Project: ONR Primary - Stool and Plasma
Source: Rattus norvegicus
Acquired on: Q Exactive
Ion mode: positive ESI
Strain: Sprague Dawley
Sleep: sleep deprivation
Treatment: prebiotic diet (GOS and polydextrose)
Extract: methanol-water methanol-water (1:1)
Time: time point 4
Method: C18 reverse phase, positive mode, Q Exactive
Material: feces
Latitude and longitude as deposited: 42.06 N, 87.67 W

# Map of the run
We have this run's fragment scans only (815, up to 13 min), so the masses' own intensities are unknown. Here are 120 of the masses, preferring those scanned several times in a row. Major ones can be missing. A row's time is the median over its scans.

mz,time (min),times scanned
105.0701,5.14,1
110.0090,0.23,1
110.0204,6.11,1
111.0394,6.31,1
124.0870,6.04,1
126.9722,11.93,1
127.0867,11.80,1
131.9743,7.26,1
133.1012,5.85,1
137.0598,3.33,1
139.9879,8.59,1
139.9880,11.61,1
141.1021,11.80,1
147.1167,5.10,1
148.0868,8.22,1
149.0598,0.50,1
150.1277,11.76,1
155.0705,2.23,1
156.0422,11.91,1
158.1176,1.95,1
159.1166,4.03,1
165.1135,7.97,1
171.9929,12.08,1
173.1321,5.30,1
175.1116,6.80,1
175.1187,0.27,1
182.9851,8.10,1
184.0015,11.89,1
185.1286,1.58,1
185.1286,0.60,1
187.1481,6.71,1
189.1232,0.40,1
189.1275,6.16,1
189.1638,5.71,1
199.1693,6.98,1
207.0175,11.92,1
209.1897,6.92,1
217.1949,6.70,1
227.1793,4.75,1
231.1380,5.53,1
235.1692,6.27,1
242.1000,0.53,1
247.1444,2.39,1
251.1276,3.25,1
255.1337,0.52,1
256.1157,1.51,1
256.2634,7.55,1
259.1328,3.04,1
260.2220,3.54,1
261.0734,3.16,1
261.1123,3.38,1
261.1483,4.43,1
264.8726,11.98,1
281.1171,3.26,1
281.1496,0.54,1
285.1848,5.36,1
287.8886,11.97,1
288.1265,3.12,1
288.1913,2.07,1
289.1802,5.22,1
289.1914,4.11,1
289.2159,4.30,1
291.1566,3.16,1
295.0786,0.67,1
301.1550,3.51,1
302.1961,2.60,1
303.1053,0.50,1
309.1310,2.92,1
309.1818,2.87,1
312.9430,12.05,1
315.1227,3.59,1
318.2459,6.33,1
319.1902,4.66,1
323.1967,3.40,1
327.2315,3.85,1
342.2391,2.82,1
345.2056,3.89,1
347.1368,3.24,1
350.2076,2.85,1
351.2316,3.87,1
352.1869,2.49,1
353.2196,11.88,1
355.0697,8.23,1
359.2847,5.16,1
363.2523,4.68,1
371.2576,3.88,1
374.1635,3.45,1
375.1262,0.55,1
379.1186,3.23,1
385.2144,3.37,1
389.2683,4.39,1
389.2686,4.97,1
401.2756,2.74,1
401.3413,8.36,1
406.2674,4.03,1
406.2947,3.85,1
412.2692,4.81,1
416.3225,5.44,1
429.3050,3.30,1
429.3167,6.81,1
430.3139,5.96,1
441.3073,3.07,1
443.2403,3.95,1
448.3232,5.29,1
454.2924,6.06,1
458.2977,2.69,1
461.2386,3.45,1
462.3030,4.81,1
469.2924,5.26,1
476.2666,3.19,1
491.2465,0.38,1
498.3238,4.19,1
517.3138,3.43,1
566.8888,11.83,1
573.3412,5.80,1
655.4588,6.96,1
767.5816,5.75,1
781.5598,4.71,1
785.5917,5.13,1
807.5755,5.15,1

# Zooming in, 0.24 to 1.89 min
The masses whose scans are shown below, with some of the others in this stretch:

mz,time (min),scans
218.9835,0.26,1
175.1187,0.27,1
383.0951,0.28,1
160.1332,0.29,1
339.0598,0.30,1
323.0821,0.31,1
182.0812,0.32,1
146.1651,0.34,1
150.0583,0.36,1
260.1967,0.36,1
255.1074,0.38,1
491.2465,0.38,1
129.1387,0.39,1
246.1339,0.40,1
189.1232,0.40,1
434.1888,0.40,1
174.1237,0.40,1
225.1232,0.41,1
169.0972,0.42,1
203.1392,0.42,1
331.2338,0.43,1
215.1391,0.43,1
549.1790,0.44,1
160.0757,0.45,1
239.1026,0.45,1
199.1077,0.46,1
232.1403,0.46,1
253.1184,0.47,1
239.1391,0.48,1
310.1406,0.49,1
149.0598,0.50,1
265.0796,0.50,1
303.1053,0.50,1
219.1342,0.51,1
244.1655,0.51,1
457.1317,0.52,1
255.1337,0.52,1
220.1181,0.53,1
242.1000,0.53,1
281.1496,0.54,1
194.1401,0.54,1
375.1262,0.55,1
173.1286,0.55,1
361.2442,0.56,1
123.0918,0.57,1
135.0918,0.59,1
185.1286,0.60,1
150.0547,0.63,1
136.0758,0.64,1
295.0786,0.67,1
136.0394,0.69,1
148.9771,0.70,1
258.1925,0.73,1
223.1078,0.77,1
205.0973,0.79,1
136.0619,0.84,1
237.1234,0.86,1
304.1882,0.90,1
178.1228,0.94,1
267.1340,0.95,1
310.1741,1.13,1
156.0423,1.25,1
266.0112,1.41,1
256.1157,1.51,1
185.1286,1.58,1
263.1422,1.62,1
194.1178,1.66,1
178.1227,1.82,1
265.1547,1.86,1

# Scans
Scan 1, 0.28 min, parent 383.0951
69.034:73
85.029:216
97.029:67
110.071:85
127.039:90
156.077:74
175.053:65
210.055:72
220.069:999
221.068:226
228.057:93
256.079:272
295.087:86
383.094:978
Ion formula probably C15H20NaO10+. This ion alone may not settle the call.

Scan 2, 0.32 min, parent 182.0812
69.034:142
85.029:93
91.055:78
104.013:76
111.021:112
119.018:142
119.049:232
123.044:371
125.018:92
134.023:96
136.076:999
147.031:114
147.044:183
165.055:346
Formula C9H11NO3, ion [M+H]+. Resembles Tyrosine (NC(Cc1ccc(O)cc1)C(=O)O) but not peak for peak; possibly an isomer.
Peaks: 91.055 = C7H7+; 119.049 = C8H7O+; 123.044 = C7H7O2+; 136.076 = C8H10NO+; 147.044 = C9H7O2+; 165.055 = C9H9O3+

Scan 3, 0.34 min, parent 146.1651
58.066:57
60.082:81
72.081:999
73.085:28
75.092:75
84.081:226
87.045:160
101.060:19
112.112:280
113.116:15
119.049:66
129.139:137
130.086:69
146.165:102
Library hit: spermidine; C7H19N3; [M+H]+; NCCCCNCCCN.
Peaks: 58.066 = C3H8N+; 72.081 = C4H10N+ from *CCCCN; 75.092 = C3H11N2+; 129.139 = C7H17N2+; 146.165 = precursor

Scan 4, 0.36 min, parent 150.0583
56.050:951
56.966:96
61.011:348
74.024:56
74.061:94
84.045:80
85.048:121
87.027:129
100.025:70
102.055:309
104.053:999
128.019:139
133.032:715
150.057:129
[M+H]+, C5H11NO2S, CSCCC(N)C(=O)O, Methionine [level 2].
Peaks: 56.050 = C3H6N+; 61.011 = C2H5S+; 74.024 = C2H4NO2+; 74.061 = C3H8NO+; 84.045 = C4H6NO+; 87.027 = C4H7S+; 102.055 = C4H8NO2+; 104.053 = C4H10NS+; 133.032 = C5H9O2S+; 150.057 = precursor

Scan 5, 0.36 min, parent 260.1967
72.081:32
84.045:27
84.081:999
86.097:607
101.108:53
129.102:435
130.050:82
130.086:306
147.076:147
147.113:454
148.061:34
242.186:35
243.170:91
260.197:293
[M+H]+ of C12H25N3O3: H-Lys-Leu-OH, CC(C)CC(NC(=O)C(N)CCCCN)C(=O)O, or an isomer much like it.
Chance of each structure for C12H25N3O3 [M+H]+: H-Lys-Leu-OH, CC(C)CC(NC(=O)C(N)CCCCN)C(=O)O: 41%; Lysyl-Isoleucine, CCC(C)C(NC(=O)C(N)CCCCN)C(=O)O: 4%; none of these: 55%
Peaks: 84.081 = C5H10N+; 86.097 = C5H12N+; 101.108 = C5H13N2+; 129.102 = C6H13N2O+; 130.050 = C5H8NO3+; 130.086 = C6H12NO2+; 147.076 = C5H11N2O3+; 147.113 = C6H15N2O2+; 243.170 = C12H23N2O3+; 260.197 = precursor

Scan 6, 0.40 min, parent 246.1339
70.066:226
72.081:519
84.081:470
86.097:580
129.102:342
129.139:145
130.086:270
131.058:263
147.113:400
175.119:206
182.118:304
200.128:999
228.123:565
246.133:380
Ion formula C11H20NO5+; adduct and structure open.
Peaks: 70.066 = C4H8N+; 72.081 = C4H10N+; 84.081 = C5H10N+; 86.097 = C5H12N+; 130.086 = C6H12NO2+; 182.118 = C10H16NO2+; 200.128 = C10H18NO3+; 228.123 = C11H18NO4+; 246.133 = precursor

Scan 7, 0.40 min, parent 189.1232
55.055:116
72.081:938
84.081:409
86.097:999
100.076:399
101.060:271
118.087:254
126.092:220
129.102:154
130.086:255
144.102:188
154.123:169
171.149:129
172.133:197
Ion formula C8H17N2O3+; adduct and structure open. Likely class: Carboxylic acids and derivatives. Possibly formed in the source.
Peaks: 55.055 = C4H7+; 72.081 = C4H10N+; 84.081 = C5H10N+; 86.097 = C5H12N+; 100.076 = C5H10NO+; 101.060 = C5H9O2+; 118.087 = C5H12NO2+; 126.092 = C7H12NO+; 129.102 = C6H13N2O+; 130.086 = C6H12NO2+; 144.102 = C7H14NO2+

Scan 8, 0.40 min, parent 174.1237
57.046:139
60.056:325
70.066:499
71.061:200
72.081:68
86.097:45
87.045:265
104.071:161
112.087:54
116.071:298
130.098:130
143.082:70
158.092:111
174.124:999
C7H16N3O2+; most likely C7H15N3O2 as [M+H]+. No structure assigned.
Chance of each structure for C7H15N3O2 [M+H]+: CN=C(NC)NCCCC(=O)O (in silico): 21%; none of these: 79%
Peaks: 57.046 = C2H5N2+; 70.066 = C4H8N+; 71.061 = C3H7N2+; 72.081 = C4H10N+; 86.097 = C5H12N+; 87.045 = C4H7O2+; 104.071 = C4H10NO2+; 112.087 = C5H10N3+; 116.071 = C5H10NO2+; 130.098 = C5H12N3O+; 143.082 = C6H11N2O2+; 158.092 = C6H12N3O2+; 174.124 = precursor

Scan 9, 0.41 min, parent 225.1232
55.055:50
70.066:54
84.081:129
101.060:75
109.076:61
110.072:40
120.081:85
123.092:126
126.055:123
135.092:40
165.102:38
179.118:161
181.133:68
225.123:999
C11H17N2O3+; most likely C11H16N2O3 as [M+H]+. No structure assigned.
Peaks: 55.055 = C4H7+; 70.066 = C4H8N+; 84.081 = C5H10N+; 101.060 = C5H9O2+; 109.076 = C6H9N2+; 120.081 = C8H10N+; 123.092 = C7H11N2+; 126.055 = C6H8NO2+; 135.092 = C8H11N2+; 165.102 = C9H13N2O+; 179.118 = C10H15N2O+; 181.133 = C10H17N2O+; 225.123 = precursor

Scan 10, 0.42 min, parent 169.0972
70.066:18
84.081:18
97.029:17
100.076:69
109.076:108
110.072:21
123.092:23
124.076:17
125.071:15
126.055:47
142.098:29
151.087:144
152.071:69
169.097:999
Ion formula C8H13N2O2+; adduct and structure open.
Peaks: 70.066 = C4H8N+; 84.081 = C5H10N+; 97.029 = C5H5O2+; 100.076 = C5H10NO+; 109.076 = C6H9N2+; 123.092 = C7H11N2+; 124.076 = C7H10NO+; 125.071 = C6H9N2O+; 126.055 = C6H8NO2+; 151.087 = C8H11N2O+; 152.071 = C8H10NO2+; 169.097 = precursor

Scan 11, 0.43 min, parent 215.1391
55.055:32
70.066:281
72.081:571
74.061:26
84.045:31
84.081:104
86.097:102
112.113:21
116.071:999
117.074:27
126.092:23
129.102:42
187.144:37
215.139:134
[M+H]+ of Valylproline (C10H18N2O3); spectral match. CC(C)C(N)C(=O)N1CCCC1C(=O)O.
Peaks: 55.055 = C4H7+; 70.066 = C4H8N+ pyrrolinium (proline/pyrrolidine immonium); 72.081 = C4H10N+ valine immonium; 74.061 = C3H8NO+; 84.045 = C4H6NO+; 84.081 = C5H10N+; 86.097 = C5H12N+; 116.071 = C5H10NO2+ from *N1CCCC1C(=O)O; 129.102 = C6H13N2O+; 215.139 = precursor

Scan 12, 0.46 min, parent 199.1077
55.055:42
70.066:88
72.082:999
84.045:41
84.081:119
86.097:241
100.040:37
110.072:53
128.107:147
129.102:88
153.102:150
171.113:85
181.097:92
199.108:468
Ion formula C9H15N2O3+; adduct and structure open.
Peaks: 55.055 = C4H7+; 70.066 = C4H8N+; 72.082 = C4H10N+; 84.045 = C4H6NO+; 84.081 = C5H10N+; 86.097 = C5H12N+; 128.107 = C7H14NO+; 129.102 = C6H13N2O+; 153.102 = C8H13N2O+; 171.113 = C8H15N2O2+; 181.097 = C9H13N2O2+; 199.108 = precursor

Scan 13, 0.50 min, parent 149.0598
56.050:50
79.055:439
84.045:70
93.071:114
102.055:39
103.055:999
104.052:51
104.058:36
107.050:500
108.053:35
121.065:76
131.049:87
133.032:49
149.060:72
C9H9O2+; most likely C9H8O2 as [M+H]+. No structure assigned.
Peaks: 79.055 = C6H7+; 93.071 = C7H9+; 103.055 = C8H7+; 107.050 = C7H7O+; 121.065 = C8H9O+; 131.049 = C9H7O+; 149.060 = precursor

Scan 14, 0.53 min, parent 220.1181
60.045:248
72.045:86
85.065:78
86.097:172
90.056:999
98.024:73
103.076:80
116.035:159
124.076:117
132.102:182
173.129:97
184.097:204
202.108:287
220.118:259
[M+H]+, C9H17NO5, CC(C)(CO)C(O)C(=O)NCCC(=O)O, pantothenic acid [level 2].
Peaks: 72.045 = C3H6NO+; 85.065 = C5H9O+; 86.097 = C5H12N+; 90.056 = C3H8NO2+; 98.024 = C4H4NO2+; 103.076 = C5H11O2+ from *C(O)C(C)(C)CO; 116.035 = C4H6NO3+ from *C(=O)NCCC(=O)O; 124.076 = C7H10NO+; 184.097 = C9H14NO3+; 202.108 = C9H16NO4+; 220.118 = precursor

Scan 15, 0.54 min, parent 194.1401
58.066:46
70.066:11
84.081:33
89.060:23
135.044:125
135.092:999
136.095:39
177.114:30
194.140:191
C9H16N5+; most likely C9H15N5 as [M+H]+. No structure assigned.
Peaks: 58.066 = C3H8N+; 135.092 = C8H11N2+; 194.140 = precursor

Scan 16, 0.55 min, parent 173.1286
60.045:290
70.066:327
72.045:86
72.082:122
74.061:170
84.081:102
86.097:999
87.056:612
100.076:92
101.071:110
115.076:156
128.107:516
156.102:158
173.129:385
Ion formula C8H17N2O2+; adduct and structure open. Possibly formed in the source.
Peaks: 60.045 = C2H6NO+; 70.066 = C4H8N+; 72.045 = C3H6NO+; 72.082 = C4H10N+; 74.061 = C3H8NO+; 84.081 = C5H10N+; 86.097 = C5H12N+; 87.056 = C3H7N2O+; 100.076 = C5H10NO+; 101.071 = C4H9N2O+; 115.076 = C6H11O2+; 128.107 = C7H14NO+; 156.102 = C8H14NO2+; 173.129 = precursor

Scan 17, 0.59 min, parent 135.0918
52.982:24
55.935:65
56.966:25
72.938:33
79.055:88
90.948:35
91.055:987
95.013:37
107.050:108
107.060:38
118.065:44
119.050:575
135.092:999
Ion formula C8H11N2+; adduct and structure open.
Peaks: 79.055 = C6H7+; 91.055 = C7H7+; 118.065 = C8H8N+; 135.092 = precursor

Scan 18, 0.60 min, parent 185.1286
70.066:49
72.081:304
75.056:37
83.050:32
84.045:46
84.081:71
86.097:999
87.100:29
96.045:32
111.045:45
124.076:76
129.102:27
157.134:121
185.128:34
Ion formula C9H17N2O2+; adduct and structure open.
Peaks: 70.066 = C4H8N+; 72.081 = C4H10N+; 84.045 = C4H6NO+; 84.081 = C5H10N+; 86.097 = C5H12N+; 111.045 = C6H7O2+; 124.076 = C7H10NO+; 157.134 = C8H17N2O+; 185.128 = precursor

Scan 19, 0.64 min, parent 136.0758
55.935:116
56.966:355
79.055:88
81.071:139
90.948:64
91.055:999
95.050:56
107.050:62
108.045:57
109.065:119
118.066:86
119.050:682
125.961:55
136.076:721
Ion formula C8H10NO+; adduct and structure open.
Peaks: 79.055 = C6H7+; 81.071 = C6H9+; 91.055 = C7H7+; 95.050 = C6H7O+; 107.050 = C7H7O+; 108.045 = C6H6NO+; 109.065 = C7H9O+; 118.066 = C8H8N+; 119.050 = C8H7O+; 136.076 = precursor

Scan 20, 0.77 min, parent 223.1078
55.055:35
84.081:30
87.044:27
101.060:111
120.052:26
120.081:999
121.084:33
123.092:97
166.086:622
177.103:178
[M+H]+ of C11H14N2O3: Glycyl-phenylalanine, NCC(=O)NC(Cc1ccccc1)C(=O)O, or an isomer much like it.
Peaks: 101.060 = C5H9O2+; 120.081 = C8H10N+; 123.092 = C7H11N2+; 166.086 = C9H12NO2+; 177.103 = C10H13N2O+

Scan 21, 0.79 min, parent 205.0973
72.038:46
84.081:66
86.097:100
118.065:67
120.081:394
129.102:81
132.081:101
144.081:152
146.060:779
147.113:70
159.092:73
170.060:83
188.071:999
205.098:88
[M+H]+ of C11H12N2O2. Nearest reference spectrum Tryptophan, NC(Cc1c[nH]c2ccccc12)C(=O)O; the fit is partial, so an isomer is as likely. The spectrum does not separate it from O=C(O)CNCc1c[nH]c2ccccc12.
Peaks: 118.065 = C8H8N+; 132.081 = C9H10N+; 144.081 = C10H10N+; 146.060 = C9H8NO+; 159.092 = C10H11N2+; 170.060 = C11H8NO+; 188.071 = C11H10NO2+; 205.098 = precursor

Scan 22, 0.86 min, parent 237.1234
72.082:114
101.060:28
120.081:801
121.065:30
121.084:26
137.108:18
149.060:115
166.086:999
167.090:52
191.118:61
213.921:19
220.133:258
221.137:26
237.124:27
C12H17N2O3+; most likely C12H16N2O3 as [M+H]+. No structure assigned.
Chance of each structure for C12H16N2O3 [M+H]+: Ala-phe, CC(N)C(=O)NC(Cc1ccccc1)C(=O)O: 30%; none of these: 70%
Peaks: 72.082 = C4H10N+; 120.081 = C8H10N+; 149.060 = C9H9O2+; 166.086 = C9H12NO2+; 191.118 = C11H15N2O+; 237.124 = precursor

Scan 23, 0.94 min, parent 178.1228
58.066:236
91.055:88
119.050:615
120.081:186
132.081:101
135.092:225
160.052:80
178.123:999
Ion formula C11H16NO+; adduct and structure open.
Chance of each structure for C11H16NO [M]+: (2-formylphenyl)methyl-trimethylazanium, C[N+](C)(C)Cc1ccccc1C=O: 38%; trimethyl(phenacyl)azanium, C[N+](C)(C)CC(=O)c1ccccc1: 17%; (3-formylphenyl)methyl-trimethylazanium, C[N+](C)(C)Cc1cccc(C=O)c1: 5%; (4-formylphenyl)methyl-trimethylazanium, C[N+](C)(C)Cc1ccc(C=O)cc1: 5%; trimethyl-(4-methylbenzoyl)azanium, Cc1ccc(C(=O)[N+](C)(C)C)cc1: 4%; none of these: 31%
Peaks: 58.066 = C3H8N+; 91.055 = C7H7+; 119.050 = C8H7O+; 120.081 = C8H10N+; 132.081 = C9H10N+; 178.123 = precursor

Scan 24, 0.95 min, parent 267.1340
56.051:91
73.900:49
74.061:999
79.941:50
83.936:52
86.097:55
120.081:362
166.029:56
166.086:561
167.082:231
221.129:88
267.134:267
Formula C13H18N2O4, ion [M+H]+. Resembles H-Thr-Phe-OH (CC(O)C(N)C(=O)NC(Cc1ccccc1)C(=O)O) but not peak for peak; possibly an isomer.
Peaks: 56.051 = C3H6N+; 74.061 = C3H8NO+; 86.097 = C5H12N+; 120.081 = C8H10N+; 166.086 = C9H12NO2+; 221.129 = C12H17N2O2+; 267.134 = precursor

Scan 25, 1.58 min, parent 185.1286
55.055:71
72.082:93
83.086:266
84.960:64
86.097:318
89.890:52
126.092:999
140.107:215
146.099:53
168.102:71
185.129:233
Ion formula C9H17N2O2+; adduct and structure open.
Peaks: 55.055 = C4H7+; 72.082 = C4H10N+; 83.086 = C6H11+; 86.097 = C5H12N+; 126.092 = C7H12NO+; 140.107 = C8H14NO+; 168.102 = C9H14NO2+; 185.129 = precursor

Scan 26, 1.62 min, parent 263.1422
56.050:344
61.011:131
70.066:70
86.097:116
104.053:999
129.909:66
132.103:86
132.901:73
C11H23N2O3S+; most likely C11H22N2O3S as [M+H]+. No structure assigned.
Peaks: 56.050 = C3H6N+; 61.011 = C2H5S+; 70.066 = C4H8N+; 86.097 = C5H12N+; 104.053 = C4H10NS+; 132.103 = C6H14NO2+

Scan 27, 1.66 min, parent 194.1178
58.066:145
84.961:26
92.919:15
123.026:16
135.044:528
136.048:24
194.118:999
Ion formula C11H16NO2+; adduct and structure open.
Chance of each structure for C11H16NO2 [M]+: (4-carboxyphenyl)methyl-trimethylazanium, C[N+](C)(C)Cc1ccc(C(=O)O)cc1: 32%; (3-carboxyphenyl)methyl-trimethylazanium, C[N+](C)(C)Cc1cccc(C(=O)O)c1: 5%; none of these: 63%
Peaks: 58.066 = C3H8N+; 135.044 = C8H7O2+; 194.118 = precursor

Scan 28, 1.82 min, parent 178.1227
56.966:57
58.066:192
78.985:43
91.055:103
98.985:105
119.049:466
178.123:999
Ion formula C11H16NO+; adduct and structure open.
Chance of each structure for C11H16NO [M]+: (3-formylphenyl)methyl-trimethylazanium, C[N+](C)(C)Cc1cccc(C=O)c1: 34%; (2-formylphenyl)methyl-trimethylazanium, C[N+](C)(C)Cc1ccccc1C=O: 27%; trimethyl(phenacyl)azanium, C[N+](C)(C)CC(=O)c1ccccc1: 16%; (4-formylphenyl)methyl-trimethylazanium, C[N+](C)(C)Cc1ccc(C=O)cc1: 4%; none of these: 19%
Peaks: 58.066 = C3H8N+; 91.055 = C7H7+; 119.049 = C8H7O+; 178.123 = precursor

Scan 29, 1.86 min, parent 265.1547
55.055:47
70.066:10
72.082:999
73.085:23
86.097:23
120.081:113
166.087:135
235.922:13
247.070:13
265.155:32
Putatively Valylphenylalanine (C14H20N2O3, [M+H]+): CC(C)C(N)C(=O)NC(Cc1ccccc1)C(=O)O.
Peaks: 55.055 = C4H7+; 70.066 = C4H8N+; 72.082 = C4H10N+ valine immonium; 86.097 = C5H12N+; 120.081 = C8H10N+ phenylalanine immonium; 166.087 = C9H12NO2+ from *NC(Cc1ccccc1)C(=O)O; 265.155 = precursor

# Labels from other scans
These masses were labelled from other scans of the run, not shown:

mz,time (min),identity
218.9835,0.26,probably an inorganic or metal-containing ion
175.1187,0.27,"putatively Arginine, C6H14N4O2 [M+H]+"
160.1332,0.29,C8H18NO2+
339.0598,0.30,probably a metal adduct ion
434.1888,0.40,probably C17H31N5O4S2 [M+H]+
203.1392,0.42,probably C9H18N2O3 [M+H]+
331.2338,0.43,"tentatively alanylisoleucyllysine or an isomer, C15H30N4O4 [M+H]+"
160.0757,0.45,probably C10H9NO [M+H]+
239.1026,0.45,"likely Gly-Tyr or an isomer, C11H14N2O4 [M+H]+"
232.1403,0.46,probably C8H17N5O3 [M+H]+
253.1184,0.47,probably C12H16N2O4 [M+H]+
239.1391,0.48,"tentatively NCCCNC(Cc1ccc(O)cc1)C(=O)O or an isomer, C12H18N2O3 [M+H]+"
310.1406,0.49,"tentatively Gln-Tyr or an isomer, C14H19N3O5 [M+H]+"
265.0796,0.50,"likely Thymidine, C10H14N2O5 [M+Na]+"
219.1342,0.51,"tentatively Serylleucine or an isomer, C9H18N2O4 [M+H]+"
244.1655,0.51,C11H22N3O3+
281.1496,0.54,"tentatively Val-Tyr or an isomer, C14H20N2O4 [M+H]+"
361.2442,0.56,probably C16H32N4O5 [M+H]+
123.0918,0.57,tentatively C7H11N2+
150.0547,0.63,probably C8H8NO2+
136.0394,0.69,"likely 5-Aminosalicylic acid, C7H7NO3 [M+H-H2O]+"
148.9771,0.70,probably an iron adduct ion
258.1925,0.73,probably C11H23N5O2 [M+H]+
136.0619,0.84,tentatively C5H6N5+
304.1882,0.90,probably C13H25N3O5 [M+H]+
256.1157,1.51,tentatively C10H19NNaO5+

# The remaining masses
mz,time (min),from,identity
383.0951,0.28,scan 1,tentatively C15H20NaO10+
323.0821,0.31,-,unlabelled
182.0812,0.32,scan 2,"tentatively Tyrosine or an isomer, C9H11NO3 [M+H]+"
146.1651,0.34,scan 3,"putatively spermidine, C7H19N3 [M+H]+"
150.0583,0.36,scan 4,"putatively Methionine, C5H11NO2S [M+H]+"
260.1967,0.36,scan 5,"H-Lys-Leu-OH or an isomer, C12H25N3O3 [M+H]+"
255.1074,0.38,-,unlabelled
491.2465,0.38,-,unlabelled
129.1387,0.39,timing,probably [M+H-NH3]+ of the molecule that gives 146.1651 (putatively spermidine)
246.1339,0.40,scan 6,C11H20NO5+
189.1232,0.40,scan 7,C8H17N2O3+
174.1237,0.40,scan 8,probably C7H15N3O2 [M+H]+
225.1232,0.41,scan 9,probably C11H16N2O3 [M+H]+
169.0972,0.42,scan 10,C8H13N2O2+
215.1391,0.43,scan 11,"putatively Valylproline, C10H18N2O3 [M+H]+"
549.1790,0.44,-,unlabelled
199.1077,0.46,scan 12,C9H15N2O3+
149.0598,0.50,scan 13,probably C9H8O2 [M+H]+
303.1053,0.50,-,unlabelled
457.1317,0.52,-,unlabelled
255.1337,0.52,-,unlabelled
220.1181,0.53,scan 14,"putatively pantothenic acid, C9H17NO5 [M+H]+"
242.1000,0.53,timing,probably [M+Na]+ of the molecule that gives 220.1181 (putatively pantothenic acid)
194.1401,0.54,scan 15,probably C9H15N5 [M+H]+
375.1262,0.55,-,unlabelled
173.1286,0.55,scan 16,C8H17N2O2+
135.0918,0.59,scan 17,C8H11N2+
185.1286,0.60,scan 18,C9H17N2O2+
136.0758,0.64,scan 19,C8H10NO+
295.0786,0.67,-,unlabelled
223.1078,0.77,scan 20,"Glycyl-phenylalanine or an isomer, C11H14N2O3 [M+H]+"
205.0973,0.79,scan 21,"tentatively Tryptophan or an isomer, C11H12N2O2 [M+H]+"
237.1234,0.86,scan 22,probably C12H16N2O3 [M+H]+
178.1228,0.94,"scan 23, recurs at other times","C11H16NO+ (perhaps background, or a peak's tail)"
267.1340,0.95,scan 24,"tentatively H-Thr-Phe-OH or an isomer, C13H18N2O4 [M+H]+"
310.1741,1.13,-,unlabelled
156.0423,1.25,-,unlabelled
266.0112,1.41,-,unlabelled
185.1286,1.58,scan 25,C9H17N2O2+
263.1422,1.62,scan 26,probably C11H22N2O3S [M+H]+
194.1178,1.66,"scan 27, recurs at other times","C11H16NO2+ (perhaps background, or a peak's tail)"
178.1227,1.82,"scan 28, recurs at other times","C11H16NO+ (perhaps background, or a peak's tail)"
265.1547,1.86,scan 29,"putatively Valylphenylalanine, C14H20N2O3 [M+H]+"

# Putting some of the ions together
- At 0.34 min, 2 masses probably come from one molecule, putatively spermidine (C7H19N3): 146.1651 [M+H]+ and 129.1387 [M+H-NH3]+.
- At 0.53 min, 2 masses probably come from one molecule, putatively pantothenic acid (C9H17NO5): 220.1181 [M+H]+ and 242.1000 [M+Na]+.